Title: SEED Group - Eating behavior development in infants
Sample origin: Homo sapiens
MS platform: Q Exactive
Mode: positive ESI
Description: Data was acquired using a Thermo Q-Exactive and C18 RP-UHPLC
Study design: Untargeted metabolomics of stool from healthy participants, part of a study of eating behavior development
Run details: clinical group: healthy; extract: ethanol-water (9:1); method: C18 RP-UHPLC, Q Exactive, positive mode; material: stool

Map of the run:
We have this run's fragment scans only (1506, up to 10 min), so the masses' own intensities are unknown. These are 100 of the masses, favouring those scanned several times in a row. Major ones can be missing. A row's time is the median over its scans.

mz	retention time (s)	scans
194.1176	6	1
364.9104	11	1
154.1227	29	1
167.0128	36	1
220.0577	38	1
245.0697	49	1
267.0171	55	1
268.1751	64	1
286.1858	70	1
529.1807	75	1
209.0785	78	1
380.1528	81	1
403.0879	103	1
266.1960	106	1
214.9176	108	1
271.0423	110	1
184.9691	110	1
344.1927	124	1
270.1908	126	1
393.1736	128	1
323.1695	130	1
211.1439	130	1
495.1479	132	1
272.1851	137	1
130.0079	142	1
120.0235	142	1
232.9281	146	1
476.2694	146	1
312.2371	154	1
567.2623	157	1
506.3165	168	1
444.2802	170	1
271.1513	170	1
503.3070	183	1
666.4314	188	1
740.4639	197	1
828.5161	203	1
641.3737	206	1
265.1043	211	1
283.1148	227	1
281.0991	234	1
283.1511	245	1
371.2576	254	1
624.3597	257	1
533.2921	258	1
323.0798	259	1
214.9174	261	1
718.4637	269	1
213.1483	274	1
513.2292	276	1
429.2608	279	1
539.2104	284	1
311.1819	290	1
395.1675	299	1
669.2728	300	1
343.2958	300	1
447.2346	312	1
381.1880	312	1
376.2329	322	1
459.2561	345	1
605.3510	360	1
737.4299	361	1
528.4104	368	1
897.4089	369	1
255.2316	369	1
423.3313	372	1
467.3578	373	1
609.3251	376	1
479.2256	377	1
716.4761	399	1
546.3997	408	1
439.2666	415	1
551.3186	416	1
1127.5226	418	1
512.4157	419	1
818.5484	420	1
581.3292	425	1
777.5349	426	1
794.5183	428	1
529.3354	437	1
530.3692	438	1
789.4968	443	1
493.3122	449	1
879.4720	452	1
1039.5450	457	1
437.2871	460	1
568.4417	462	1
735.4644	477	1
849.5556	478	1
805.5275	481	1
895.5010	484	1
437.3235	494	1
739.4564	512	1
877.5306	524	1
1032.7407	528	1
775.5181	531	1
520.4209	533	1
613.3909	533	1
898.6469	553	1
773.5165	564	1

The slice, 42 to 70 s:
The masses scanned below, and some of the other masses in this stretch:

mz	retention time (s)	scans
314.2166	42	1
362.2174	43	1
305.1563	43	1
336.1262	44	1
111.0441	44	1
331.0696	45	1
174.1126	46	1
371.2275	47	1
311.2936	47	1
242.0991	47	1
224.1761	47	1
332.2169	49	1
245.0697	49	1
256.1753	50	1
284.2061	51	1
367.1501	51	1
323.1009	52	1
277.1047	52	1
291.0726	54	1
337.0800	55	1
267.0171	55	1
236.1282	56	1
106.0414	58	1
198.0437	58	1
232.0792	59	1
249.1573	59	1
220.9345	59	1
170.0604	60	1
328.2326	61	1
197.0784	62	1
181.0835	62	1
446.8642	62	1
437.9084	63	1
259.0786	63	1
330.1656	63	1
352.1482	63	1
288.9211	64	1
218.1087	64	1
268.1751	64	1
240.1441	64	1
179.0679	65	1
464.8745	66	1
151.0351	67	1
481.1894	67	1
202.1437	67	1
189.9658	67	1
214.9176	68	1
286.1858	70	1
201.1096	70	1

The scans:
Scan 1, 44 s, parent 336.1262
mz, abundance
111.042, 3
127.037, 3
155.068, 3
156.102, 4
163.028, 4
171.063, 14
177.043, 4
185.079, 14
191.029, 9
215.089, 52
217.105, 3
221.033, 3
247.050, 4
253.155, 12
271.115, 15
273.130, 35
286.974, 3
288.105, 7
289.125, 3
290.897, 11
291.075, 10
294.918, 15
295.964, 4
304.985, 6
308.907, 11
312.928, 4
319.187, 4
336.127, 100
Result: Probably not a sample metabolite as such: calcium adduct ion, CaC11H26N3O4S+. Estimated probability 0.55.

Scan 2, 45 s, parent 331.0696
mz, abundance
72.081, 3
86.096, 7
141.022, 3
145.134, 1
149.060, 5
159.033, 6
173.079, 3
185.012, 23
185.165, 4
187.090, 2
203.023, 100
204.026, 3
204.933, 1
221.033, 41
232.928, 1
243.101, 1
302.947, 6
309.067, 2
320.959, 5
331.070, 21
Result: Neutral losses: C6H10O4 to 185.012. Small ions: 86.096 C5H12N+.

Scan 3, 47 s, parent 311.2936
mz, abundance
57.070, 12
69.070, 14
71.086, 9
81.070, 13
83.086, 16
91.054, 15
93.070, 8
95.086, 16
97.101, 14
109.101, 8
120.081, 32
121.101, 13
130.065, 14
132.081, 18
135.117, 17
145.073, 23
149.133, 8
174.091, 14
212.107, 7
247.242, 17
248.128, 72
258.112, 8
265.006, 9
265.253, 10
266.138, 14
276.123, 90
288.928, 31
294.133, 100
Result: Neutral losses: C2H6O to 265.253. Small ions: 109.101 C8H13+, 97.101 C7H13+, 95.086 C7H11+, 93.070 C7H9+, 91.054 C7H7+, 83.086 C6H11+, 81.070 C6H9+, 71.086 C5H11+, 69.070 C5H9+, 57.070 C4H9+.

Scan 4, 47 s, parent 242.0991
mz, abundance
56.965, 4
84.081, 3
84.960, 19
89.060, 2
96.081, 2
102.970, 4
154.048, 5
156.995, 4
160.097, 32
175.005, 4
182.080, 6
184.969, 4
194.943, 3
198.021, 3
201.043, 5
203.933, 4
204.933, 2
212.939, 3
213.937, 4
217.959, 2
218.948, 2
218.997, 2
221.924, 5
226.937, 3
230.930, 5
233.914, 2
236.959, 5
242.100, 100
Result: Tentative composition C9H17NNaO5+. Another ion of the same compound would help confirm this.

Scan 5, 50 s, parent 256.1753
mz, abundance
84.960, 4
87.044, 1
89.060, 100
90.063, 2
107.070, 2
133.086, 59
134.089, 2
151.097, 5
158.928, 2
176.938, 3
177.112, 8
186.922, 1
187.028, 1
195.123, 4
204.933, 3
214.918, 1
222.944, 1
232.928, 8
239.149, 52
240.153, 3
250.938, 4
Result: Likely pentaethylene glycol, OCCOCCOCCOCCOCCO or a close isomer (C10H22O6, [M+NH4]+). Estimated probability 0.74. Class: Organooxygen compounds.
Possible structures for C10H22O6 [M+NH4]+ (probability): pentaethylene glycol, OCCOCCOCCOCCOCCO, p=0.45; not listed, p=0.55
Assigned peaks: 239.149 = C10H23O6+ (NH3 lost); 177.112 = C8H17O4+; 151.097 = C6H15O4+ (C4H11NO2 lost); 89.060 = C4H9O2+

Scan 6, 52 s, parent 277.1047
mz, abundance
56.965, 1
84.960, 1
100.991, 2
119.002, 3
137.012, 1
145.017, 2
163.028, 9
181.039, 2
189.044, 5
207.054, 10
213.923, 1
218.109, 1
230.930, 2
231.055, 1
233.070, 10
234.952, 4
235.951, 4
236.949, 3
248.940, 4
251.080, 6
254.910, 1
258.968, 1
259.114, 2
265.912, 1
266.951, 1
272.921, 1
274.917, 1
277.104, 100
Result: Elutes with scan 5, and together they fit one molecule, C10H22O6, as [M+NH4]+ there and [M+K]+ here. The ion is then C10H22KO6+.

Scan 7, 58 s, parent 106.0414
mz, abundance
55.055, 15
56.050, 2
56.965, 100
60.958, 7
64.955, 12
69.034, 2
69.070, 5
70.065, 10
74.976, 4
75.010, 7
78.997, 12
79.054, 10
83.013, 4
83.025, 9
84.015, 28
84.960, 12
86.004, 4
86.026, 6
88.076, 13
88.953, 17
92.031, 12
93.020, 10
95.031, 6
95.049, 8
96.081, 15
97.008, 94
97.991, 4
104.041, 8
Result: Small ions: 70.065 C4H8N+, 55.055 C4H7+.

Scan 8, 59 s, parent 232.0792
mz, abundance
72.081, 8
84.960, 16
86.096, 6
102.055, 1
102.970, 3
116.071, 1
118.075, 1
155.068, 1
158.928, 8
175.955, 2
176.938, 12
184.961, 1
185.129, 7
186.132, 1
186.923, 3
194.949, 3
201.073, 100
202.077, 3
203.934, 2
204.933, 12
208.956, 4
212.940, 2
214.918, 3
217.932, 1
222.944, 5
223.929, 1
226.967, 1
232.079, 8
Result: Tentative composition C7H15NNaO6+. Another ion of the same compound would help confirm this.

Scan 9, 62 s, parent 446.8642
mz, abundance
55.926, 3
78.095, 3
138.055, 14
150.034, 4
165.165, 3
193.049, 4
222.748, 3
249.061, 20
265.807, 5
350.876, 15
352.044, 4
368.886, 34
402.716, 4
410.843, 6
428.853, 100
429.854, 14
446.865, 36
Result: Likely inorganic or metal-containing ion. Estimated probability 0.80.

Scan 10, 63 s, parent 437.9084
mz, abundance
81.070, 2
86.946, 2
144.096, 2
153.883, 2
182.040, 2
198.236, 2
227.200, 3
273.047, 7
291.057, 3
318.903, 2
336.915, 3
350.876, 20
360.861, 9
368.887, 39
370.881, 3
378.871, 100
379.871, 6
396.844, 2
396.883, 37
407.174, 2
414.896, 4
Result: Likely inorganic or metal-containing ion. Estimated probability 0.80.

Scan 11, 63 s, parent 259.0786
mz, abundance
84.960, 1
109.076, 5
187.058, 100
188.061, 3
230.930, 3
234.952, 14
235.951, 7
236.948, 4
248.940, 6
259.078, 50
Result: Ranked ion formulas (unconfirmed): C15H15O2S+, score 0.14. Small ions: 109.076 C6H9N2+.

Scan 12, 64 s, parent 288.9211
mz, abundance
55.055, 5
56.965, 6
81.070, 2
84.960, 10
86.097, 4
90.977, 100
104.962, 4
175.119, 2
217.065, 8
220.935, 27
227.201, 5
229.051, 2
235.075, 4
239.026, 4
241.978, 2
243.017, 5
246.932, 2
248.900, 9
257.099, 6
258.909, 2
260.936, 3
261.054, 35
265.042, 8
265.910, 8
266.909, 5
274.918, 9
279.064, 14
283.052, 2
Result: Likely inorganic or metal-containing ion. This scan alone may not settle the call. Estimated probability 0.77.

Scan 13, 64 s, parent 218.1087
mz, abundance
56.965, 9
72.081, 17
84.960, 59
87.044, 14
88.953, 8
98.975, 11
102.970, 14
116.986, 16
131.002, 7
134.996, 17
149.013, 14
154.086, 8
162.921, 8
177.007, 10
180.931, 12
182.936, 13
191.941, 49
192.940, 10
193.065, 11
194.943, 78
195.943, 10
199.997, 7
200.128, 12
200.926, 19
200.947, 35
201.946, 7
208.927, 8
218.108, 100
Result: Unknown.

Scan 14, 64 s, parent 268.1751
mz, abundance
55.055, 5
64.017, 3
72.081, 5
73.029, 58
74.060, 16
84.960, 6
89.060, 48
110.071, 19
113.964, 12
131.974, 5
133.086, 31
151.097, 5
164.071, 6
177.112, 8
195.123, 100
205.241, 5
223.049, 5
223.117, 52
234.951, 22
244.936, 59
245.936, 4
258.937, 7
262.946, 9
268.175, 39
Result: Tentative composition C11H26NO6+. The call may need more than this one scan. Estimated probability 0.80.
Assigned peaks: 268.175 = C11H26NO6+ precursor; 223.117 = C9H19O6+ (C2H7N lost); 195.123 = C8H19O5+ (C3H7NO lost); 177.112 = C8H17O4+ (C3H9NO2 lost); 151.097 = C6H15O4+ (C5H11NO2 lost); 89.060 = C4H9O2+ (C7H17NO4 lost); 73.029 = C3H5O2+; 55.055 = C4H7+

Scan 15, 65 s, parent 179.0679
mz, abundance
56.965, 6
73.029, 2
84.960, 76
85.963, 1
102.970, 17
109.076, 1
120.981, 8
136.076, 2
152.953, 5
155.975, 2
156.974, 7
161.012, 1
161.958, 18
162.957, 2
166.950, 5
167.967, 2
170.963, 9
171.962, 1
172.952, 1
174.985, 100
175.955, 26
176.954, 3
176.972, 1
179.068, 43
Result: Ion formula C8H12NaO3+; adduct and structure open. Another ion of the same compound would help confirm this. Some main peaks are unassigned, so the spectrum may be mixed.

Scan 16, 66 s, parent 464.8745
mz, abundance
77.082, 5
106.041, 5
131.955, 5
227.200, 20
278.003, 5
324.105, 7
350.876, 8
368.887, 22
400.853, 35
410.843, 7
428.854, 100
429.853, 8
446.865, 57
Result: Likely inorganic or metal-containing ion. Estimated probability 0.80.

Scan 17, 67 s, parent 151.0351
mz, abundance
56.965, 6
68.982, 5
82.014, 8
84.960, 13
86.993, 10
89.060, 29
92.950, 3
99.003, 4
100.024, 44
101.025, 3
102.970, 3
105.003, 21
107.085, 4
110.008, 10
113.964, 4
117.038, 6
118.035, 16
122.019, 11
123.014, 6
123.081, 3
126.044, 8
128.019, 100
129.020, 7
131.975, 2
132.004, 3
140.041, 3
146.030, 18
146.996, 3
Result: Probably not a sample metabolite as such: magnesium adduct ion, MgC5H7N2O2+. Estimated probability 0.79.

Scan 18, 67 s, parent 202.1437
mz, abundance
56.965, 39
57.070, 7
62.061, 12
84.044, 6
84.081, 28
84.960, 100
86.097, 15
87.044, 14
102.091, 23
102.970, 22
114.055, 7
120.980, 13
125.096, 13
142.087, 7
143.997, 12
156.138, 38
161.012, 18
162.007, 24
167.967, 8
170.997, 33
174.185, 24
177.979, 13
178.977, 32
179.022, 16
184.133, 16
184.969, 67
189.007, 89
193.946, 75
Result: Tentative composition C10H20NO3+. Some main peaks are unassigned, so the spectrum may be mixed.

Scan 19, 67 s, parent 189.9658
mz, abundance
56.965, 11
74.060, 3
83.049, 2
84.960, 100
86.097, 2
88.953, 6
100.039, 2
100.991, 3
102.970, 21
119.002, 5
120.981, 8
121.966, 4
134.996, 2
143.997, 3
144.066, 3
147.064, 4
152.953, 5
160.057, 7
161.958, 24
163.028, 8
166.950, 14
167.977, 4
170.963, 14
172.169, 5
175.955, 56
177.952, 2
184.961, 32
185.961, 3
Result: Likely inorganic or metal-containing ion. Estimated probability 0.80.

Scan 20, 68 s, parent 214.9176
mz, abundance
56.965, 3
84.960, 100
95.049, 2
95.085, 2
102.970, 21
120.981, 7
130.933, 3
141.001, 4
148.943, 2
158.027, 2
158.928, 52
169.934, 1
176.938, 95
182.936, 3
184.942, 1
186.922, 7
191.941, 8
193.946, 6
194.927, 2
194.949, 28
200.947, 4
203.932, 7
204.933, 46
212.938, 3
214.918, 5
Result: Likely inorganic or metal-containing ion. Estimated probability 0.80.

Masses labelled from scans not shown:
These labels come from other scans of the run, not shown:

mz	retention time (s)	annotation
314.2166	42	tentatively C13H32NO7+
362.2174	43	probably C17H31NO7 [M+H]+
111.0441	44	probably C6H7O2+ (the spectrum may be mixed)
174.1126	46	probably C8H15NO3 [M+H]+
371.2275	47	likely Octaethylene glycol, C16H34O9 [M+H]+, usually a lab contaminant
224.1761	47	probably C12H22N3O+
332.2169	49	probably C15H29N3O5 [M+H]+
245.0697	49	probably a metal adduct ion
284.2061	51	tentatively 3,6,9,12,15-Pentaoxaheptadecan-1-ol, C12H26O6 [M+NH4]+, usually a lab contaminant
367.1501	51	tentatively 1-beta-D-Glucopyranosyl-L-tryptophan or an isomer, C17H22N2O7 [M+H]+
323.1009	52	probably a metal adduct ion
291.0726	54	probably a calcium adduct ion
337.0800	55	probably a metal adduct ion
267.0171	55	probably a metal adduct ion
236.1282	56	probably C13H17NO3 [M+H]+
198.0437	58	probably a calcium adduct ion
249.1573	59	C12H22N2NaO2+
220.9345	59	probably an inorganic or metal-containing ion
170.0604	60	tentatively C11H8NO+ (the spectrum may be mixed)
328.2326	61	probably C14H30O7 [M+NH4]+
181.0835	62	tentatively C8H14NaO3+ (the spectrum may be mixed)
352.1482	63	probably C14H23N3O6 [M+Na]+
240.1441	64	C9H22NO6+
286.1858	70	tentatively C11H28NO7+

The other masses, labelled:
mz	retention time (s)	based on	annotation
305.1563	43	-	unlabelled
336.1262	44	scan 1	probably a calcium adduct ion
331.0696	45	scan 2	unlabelled
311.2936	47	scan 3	unlabelled
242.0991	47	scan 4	tentatively C9H17NNaO5+
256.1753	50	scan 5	likely pentaethylene glycol or an isomer, C10H22O6 [M+NH4]+, usually a lab contaminant
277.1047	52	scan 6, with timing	probably [M+K]+ of the molecule that gives 256.1753 (likely pentaethylene glycol or an isomer), usually a lab contaminant
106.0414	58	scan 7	unlabelled
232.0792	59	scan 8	tentatively C7H15NNaO6+
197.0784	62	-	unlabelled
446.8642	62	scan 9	probably an inorganic or metal-containing ion
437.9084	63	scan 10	probably an inorganic or metal-containing ion
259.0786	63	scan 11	unlabelled
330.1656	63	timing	probably [M+H]+ of the molecule that gives 352.1482 (C14H23N3O6)
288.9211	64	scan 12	probably an inorganic or metal-containing ion
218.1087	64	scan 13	unlabelled
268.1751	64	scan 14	tentatively C11H26NO6+
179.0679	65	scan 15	probably C8H12NaO3+ (the spectrum may be mixed)
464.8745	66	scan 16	probably an inorganic or metal-containing ion
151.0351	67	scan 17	probably a magnesium adduct ion
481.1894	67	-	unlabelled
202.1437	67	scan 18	tentatively C10H20NO3+ (the spectrum may be mixed)
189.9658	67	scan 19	probably an inorganic or metal-containing ion
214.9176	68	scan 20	probably an inorganic or metal-containing ion
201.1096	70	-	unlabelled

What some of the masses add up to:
- At 50 s, 2 masses probably come from one molecule, likely pentaethylene glycol or an isomer (C10H22O6), usually a lab contaminant: 256.1753 [M+NH4]+ and 277.1047 [M+K]+.
- At 63 s, 2 masses probably come from one molecule, C14H23N3O6: 352.1482 [M+Na]+ and 330.1656 [M+H]+.